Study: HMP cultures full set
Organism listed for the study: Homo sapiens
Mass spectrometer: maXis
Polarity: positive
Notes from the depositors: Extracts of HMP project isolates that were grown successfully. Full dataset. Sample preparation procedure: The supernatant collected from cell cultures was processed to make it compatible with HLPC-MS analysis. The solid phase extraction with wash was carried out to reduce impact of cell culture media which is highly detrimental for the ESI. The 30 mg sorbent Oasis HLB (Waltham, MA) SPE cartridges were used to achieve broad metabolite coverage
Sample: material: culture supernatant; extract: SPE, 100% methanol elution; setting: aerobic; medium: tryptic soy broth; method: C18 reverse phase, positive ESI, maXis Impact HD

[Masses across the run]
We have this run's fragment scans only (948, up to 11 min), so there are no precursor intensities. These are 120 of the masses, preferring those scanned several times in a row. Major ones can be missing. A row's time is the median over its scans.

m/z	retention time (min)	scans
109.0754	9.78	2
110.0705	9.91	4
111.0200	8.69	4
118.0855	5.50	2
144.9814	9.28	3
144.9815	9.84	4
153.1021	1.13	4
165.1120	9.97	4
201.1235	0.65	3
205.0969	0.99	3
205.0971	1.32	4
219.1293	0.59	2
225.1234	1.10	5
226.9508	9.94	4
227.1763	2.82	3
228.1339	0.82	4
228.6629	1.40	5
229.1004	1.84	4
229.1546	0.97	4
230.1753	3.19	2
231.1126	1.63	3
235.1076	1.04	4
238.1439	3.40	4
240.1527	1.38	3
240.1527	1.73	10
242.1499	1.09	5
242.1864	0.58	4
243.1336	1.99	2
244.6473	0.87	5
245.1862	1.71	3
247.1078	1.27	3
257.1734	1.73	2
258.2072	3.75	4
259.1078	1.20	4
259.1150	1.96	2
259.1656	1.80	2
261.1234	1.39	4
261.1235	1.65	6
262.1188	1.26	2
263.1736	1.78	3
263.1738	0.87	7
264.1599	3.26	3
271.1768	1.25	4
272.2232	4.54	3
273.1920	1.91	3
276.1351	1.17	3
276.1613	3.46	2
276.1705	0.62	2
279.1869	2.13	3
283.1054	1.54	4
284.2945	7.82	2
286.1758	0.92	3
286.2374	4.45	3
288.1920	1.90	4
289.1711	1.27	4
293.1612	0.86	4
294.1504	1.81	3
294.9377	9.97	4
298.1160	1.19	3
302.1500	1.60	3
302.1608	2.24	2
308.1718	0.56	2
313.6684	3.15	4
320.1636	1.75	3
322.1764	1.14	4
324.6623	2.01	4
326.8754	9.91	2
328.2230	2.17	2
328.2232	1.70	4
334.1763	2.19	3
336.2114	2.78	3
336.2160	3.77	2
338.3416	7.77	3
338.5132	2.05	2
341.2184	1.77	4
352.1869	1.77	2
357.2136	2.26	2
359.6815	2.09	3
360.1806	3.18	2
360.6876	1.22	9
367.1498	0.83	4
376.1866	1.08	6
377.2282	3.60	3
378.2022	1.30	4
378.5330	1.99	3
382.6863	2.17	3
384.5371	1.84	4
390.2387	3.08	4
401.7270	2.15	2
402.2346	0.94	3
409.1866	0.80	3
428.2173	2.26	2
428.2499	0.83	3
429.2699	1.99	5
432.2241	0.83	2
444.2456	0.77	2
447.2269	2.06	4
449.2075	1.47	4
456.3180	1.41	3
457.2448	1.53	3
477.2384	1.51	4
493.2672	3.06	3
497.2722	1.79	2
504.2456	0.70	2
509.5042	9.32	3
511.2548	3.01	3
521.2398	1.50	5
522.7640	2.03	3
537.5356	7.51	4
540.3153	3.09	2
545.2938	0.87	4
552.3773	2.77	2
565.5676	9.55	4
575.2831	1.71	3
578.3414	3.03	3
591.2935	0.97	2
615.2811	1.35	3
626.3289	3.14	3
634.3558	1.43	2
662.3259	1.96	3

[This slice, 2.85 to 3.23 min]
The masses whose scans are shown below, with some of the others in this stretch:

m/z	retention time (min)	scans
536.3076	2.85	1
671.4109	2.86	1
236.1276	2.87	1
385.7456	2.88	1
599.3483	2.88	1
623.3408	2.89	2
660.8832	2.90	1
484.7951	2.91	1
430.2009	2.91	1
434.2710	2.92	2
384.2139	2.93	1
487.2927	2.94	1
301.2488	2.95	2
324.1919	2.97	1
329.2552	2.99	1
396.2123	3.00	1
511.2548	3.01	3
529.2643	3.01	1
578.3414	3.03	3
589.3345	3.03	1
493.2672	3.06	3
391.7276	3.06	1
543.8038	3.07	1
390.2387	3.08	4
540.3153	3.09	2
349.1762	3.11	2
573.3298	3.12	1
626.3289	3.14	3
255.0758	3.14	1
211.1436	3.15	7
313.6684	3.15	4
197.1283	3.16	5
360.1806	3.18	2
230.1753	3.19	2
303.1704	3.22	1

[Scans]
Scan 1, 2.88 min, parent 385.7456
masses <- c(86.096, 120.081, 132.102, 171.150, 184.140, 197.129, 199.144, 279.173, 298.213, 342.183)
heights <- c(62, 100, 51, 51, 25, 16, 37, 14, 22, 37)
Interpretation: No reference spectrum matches. No formula scored well. Fragments with one fitting formula: 171.150 C9H19N2O+, 86.096 C5H12N+. Commonly read as 86.096 (leucine or isoleucine immonium), though other structures fit.

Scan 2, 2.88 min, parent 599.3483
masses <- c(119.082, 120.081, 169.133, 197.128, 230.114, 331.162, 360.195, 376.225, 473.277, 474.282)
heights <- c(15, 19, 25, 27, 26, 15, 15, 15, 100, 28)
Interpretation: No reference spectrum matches. No formula scored well.

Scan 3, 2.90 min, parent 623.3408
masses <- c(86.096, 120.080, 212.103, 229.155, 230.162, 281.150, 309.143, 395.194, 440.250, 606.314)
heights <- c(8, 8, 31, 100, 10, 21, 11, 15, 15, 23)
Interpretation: Ion C29H47N6O9+, likely [M+H]+ of C29H46N6O9; structure open.
Fragment ions:
86.096: C5H12N+
212.103: C9H14N3O3+
229.155: C11H21N2O3+
395.194: C18H27N4O6+
440.250: C20H34N5O6+
606.314: C29H44N5O9+

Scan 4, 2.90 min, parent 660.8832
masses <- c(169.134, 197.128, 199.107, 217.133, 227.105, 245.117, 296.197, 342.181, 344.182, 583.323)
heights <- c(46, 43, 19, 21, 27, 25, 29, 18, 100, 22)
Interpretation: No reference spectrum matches. No formula scored well.

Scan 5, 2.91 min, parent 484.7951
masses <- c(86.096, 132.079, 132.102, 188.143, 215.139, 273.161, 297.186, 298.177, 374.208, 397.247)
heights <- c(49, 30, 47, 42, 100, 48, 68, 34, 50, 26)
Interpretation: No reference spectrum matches. No formula scored well. Fragments with one fitting formula: 86.096 C5H12N+. Commonly read as 86.096 (leucine or isoleucine immonium), though other structures fit.

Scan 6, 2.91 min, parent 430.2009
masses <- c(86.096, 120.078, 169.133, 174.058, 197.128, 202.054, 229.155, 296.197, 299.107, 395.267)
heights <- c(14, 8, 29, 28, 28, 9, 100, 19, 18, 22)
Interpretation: Ion C19H32N3O6S+, likely [M+H]+ of C19H31N3O6S; structure open. Likely class: Carboxylic acids and derivatives. This scan alone may not settle the call.
Fragment ions:
86.096: C5H12N+
169.133: C9H17N2O+
174.058: C7H12NO2S+
197.128: C10H17N2O2+
202.054: C8H12NO3S+
229.155: C11H21N2O3+
299.107: C13H19N2O4S+

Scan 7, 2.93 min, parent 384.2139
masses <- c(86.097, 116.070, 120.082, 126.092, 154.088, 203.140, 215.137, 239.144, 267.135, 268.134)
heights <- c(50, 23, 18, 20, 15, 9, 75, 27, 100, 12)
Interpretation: Tentative composition C18H30N3O6+. This scan alone may not settle the call.
Fragment ions:
86.097: C5H12N+
116.070: C5H10NO2+
126.092: C7H12NO+
215.137: C10H19N2O3+
239.144: C17H19O+
267.135: C13H19N2O4+
268.134: C17H18NO2+

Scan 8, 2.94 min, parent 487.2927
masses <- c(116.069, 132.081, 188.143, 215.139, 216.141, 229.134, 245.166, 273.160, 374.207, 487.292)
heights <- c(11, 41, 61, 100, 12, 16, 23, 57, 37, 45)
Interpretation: Ion C26H39N4O5+, likely [M+H]+ of C26H38N4O5; structure open.
Fragment ions:
132.081: C9H10N+
188.143: C13H18N+
215.139: C10H19N2O3+
229.134: C14H17N2O+
245.166: C15H21N2O+
273.160: C16H21N2O2+
374.207: C20H28N3O4+
487.292: C26H39N4O5+ (precursor)

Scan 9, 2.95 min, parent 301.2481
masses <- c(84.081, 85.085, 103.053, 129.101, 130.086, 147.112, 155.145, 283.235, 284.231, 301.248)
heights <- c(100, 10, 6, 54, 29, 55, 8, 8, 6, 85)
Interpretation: Tentatively Lys-C10:0, CCCCCCCCCC(=O)NC(CCCCN)C(=O)O (C16H32N2O3, [M+H]+). Likely class: Carboxylic acids and derivatives.
Fragment ions:
84.081: C5H10N+
103.053: C8H7+
129.101: C6H13N2O+
130.086: C6H12NO2+
147.112: C6H15N2O2+
301.248: C16H33N2O3+ (precursor)
Possible structures for C16H32N2O3 [M+H]+ (probability):
Lys-C10:0, CCCCCCCCCC(=O)NC(CCCCN)C(=O)O (0.63)
other (0.37)

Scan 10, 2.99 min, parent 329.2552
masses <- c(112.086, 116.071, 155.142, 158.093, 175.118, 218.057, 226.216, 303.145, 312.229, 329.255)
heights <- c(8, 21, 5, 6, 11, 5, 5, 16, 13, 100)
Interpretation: Ion C16H33N4O3+, likely [M+H]+ of C16H32N4O3; structure open.
Fragment ions:
112.086: C5H10N3+
116.071: C5H10NO2+
155.142: C10H19O+
175.118: C6H15N4O2+
226.216: C14H28NO+
312.229: C16H30N3O3+
329.255: C16H33N4O3+ (precursor)
Possible structures for C16H32N4O3 [M+H]+ (probability):
C10:0 N-Acyl Arginine, CCCCCCCCCC(=O)NC(CCCNC(=N)N)C(=O)O (in silico) (0.11)
other (0.89)

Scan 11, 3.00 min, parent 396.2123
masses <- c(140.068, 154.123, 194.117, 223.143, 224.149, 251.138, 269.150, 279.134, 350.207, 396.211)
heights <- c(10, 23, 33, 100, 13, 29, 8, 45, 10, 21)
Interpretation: Ion C19H30N3O6+, likely [M+H]+ of C19H29N3O6; structure open. Likely class: Carboxylic acids and derivatives.
Fragment ions:
154.123: C9H16NO+
194.117: C11H16NO2+
223.143: C12H19N2O2+
251.138: C13H19N2O3+
269.150: C13H21N2O4+
279.134: C14H19N2O4+
350.207: C18H28N3O4+
396.211: C19H30N3O6+ (precursor)

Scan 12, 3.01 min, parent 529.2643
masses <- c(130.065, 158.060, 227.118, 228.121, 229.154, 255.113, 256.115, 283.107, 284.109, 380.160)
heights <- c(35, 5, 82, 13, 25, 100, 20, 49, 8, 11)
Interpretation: Tentative composition C27H37N4O7+. Another ion of the same compound would help confirm this.
Fragment ions:
130.065: C9H8N+
158.060: C10H8NO+
227.118: C14H15N2O+
229.154: C11H21N2O3+
255.113: C15H15N2O2+
283.107: C16H15N2O3+
380.160: C21H22N3O4+

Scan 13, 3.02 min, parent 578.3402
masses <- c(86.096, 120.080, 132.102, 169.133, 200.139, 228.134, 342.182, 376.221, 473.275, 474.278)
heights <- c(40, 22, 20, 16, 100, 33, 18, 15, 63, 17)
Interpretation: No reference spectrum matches. No formula scored well. Fragments with one fitting formula: 86.096 C5H12N+. Commonly read as 86.096 (leucine or isoleucine immonium), though other structures fit.

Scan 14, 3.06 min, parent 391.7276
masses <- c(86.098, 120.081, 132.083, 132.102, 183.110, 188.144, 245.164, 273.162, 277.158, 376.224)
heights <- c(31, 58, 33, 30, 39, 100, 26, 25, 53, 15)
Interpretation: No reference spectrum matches. No formula scored well. Fragments with one fitting formula: 132.102 C6H14NO2+.

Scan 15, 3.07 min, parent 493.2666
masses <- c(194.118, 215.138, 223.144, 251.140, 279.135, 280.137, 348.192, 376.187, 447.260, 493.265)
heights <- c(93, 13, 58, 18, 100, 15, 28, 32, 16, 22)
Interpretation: Ion C24H37N4O7+, likely [M+H]+ of C24H36N4O7; structure open.
Fragment ions:
194.118: C11H16NO2+
215.138: C10H19N2O3+
223.144: C12H19N2O2+
251.140: C13H19N2O3+
279.135: C14H19N2O4+
376.187: C19H26N3O5+
447.260: C23H35N4O5+
493.265: C24H37N4O7+ (precursor)

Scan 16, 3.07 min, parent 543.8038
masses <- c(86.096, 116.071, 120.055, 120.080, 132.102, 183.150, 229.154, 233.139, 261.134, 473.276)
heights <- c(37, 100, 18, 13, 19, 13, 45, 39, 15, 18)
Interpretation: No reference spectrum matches. No formula scored well. Fragments with one fitting formula: 116.071 C5H10NO2+, 86.096 C5H12N+. Commonly read as 86.096 (leucine or isoleucine immonium), though other structures fit.

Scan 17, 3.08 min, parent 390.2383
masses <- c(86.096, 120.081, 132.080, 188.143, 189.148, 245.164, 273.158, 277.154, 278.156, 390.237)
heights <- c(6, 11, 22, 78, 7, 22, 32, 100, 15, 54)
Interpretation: Tentative composition C21H32N3O4+.
Fragment ions:
86.096: C5H12N+
132.080: C9H10N+
188.143: C13H18N+
245.164: C15H21N2O+
273.158: C16H21N2O2+
277.154: C15H21N2O3+
390.237: C21H32N3O4+ (precursor)

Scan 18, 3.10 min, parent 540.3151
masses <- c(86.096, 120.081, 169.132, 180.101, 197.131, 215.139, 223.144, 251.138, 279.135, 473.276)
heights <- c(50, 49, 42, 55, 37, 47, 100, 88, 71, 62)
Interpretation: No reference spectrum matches. No formula scored well. Fragments with one fitting formula: 86.096 C5H12N+. Commonly read as 86.096 (leucine or isoleucine immonium), though other structures fit.

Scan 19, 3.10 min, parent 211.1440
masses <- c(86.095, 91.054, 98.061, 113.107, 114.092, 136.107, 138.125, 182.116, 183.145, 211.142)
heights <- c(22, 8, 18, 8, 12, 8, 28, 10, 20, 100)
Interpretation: Ion formula C11H19N2O2+; adduct and structure open.

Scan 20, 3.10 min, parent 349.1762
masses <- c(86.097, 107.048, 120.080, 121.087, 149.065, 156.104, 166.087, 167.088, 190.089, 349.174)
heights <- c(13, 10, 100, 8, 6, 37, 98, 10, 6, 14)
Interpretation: Ion C18H25N2O5+, likely [M+H]+ of C18H24N2O5; structure open.
Fragment ions:
86.097: C5H12N+
107.048: C7H7O+
166.087: C9H12NO2+
349.174: C18H25N2O5+ (precursor)

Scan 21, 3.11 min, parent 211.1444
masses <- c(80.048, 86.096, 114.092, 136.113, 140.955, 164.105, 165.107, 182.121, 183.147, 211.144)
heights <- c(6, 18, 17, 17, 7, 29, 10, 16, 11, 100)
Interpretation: Ion formula C11H19N2O2+; adduct and structure open. This scan alone may not settle the call.

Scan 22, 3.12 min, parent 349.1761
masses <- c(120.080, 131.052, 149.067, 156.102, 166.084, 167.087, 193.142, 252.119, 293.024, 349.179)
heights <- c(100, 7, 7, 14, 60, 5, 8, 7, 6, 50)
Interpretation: Tentative composition C18H25N2O5+.
Fragment ions:
156.102: C8H14NO2+
349.179: C18H25N2O5+ (precursor)
Possible structures for C18H24N2O5 [M+H]+ (probability):
CC(C)CC(NC(=O)CC=O)C(=O)NC(Cc1ccccc1)C(=O)O (0.13)
other (0.87)

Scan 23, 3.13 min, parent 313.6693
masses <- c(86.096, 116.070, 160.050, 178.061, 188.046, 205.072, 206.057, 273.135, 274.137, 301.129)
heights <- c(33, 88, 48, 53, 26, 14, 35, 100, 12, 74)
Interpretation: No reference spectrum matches. No formula scored well. Fragments with one fitting formula: 86.096 C5H12N+. Commonly read as 86.096 (leucine or isoleucine immonium), though other structures fit.

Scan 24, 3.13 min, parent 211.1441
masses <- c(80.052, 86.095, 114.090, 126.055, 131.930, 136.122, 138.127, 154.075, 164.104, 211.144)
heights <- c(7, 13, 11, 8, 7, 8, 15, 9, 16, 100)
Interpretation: Ion formula C11H19N2O2+; adduct and structure open.

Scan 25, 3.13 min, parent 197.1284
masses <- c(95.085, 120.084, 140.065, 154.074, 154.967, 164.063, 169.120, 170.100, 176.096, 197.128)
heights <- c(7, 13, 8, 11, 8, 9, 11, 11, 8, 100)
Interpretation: Tentative composition C10H17N2O2+. This scan alone may not settle the call.

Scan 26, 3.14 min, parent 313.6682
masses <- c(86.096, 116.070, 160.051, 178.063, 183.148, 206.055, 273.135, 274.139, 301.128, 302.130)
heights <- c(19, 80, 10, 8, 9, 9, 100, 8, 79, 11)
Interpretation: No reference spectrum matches. No formula scored well. Fragments with one fitting formula: 86.096 C5H12N+. Commonly read as 86.096 (leucine or isoleucine immonium), though other structures fit.

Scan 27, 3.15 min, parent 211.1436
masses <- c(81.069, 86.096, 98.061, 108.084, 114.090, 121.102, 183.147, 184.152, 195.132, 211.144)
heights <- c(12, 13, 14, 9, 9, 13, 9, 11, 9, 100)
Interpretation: Tentatively Cyclo(proline-leucine), CC(C)CC1NC(=O)C2CCCN2C1=O or a related isomer (C11H18N2O2, [M+H]+).

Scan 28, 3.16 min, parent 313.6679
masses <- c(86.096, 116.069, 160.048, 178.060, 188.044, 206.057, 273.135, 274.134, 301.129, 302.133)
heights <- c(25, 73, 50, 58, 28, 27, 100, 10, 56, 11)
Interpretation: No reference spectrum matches. No formula scored well. Fragments with one fitting formula: 86.096 C5H12N+. Commonly read as 86.096 (leucine or isoleucine immonium), though other structures fit.

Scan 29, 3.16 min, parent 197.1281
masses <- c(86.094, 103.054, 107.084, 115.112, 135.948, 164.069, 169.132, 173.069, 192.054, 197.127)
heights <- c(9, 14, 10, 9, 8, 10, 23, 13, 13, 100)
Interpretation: Ion C10H17N2O2+, likely [M+H]+ of C10H16N2O2; structure open.

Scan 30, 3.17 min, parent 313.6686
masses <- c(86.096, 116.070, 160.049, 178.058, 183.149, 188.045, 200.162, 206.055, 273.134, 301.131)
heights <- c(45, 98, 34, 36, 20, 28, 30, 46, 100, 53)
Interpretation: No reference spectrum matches. No formula scored well. Fragments with one fitting formula: 86.096 C5H12N+. Commonly read as 86.096 (leucine or isoleucine immonium), though other structures fit.

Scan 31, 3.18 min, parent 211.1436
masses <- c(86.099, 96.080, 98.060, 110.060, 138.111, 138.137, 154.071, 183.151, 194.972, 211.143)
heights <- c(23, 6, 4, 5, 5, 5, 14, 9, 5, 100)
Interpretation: Ion C11H19N2O2+, likely [M+H]+ of C11H18N2O2; structure open.

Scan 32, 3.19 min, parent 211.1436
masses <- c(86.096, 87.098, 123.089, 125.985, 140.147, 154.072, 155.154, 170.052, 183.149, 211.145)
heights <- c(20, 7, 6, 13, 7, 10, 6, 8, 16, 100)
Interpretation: Tentatively Cyclo(proline-leucine), CC(C)CC1NC(=O)C2CCCN2C1=O or a related isomer (C11H18N2O2, [M+H]+).

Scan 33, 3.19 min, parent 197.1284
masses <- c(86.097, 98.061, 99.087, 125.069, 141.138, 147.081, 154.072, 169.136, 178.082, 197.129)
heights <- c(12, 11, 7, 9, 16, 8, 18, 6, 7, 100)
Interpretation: Ion C10H17N2O2+, likely [M+H]+ of C10H16N2O2; structure open.

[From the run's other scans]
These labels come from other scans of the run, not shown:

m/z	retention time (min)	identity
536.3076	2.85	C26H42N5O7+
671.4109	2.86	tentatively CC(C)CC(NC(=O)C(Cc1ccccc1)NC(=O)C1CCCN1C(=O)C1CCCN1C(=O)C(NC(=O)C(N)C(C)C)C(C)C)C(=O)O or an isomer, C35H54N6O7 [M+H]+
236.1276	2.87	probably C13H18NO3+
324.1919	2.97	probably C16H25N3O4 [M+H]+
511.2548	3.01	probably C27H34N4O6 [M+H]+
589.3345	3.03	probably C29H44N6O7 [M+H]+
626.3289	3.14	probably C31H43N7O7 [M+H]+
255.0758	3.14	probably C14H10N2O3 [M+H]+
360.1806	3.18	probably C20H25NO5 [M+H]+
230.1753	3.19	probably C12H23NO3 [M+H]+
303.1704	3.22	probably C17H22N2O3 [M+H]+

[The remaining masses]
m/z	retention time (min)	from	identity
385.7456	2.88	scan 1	unknown
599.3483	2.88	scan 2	unknown
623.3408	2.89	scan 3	probably C29H46N6O9 [M+H]+
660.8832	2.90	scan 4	unknown
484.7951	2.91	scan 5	unknown
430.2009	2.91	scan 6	probably C19H31N3O6S [M+H]+
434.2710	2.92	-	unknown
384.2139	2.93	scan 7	tentatively C18H30N3O6+
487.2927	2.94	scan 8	probably C26H38N4O5 [M+H]+
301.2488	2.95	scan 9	tentatively Lys-C10:0, C16H32N2O3 [M+H]+
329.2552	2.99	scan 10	probably C16H32N4O3 [M+H]+
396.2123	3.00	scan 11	probably C19H29N3O6 [M+H]+
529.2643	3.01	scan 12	tentatively C27H37N4O7+
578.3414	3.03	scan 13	unknown
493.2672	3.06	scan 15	probably C24H36N4O7 [M+H]+
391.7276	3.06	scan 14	unknown
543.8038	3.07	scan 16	unknown
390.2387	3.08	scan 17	tentatively C21H32N3O4+
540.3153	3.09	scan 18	unknown
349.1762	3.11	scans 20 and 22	probably C18H24N2O5 [M+H]+
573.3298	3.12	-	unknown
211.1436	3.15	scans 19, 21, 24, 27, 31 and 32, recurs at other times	tentatively Cyclo(proline-leucine) or an isomer, C11H18N2O2 [M+H]+ (perhaps background, or a peak's tail)
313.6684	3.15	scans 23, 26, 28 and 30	unknown
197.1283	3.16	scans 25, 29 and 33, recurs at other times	probably C10H16N2O2 [M+H]+ (perhaps background, or a peak's tail)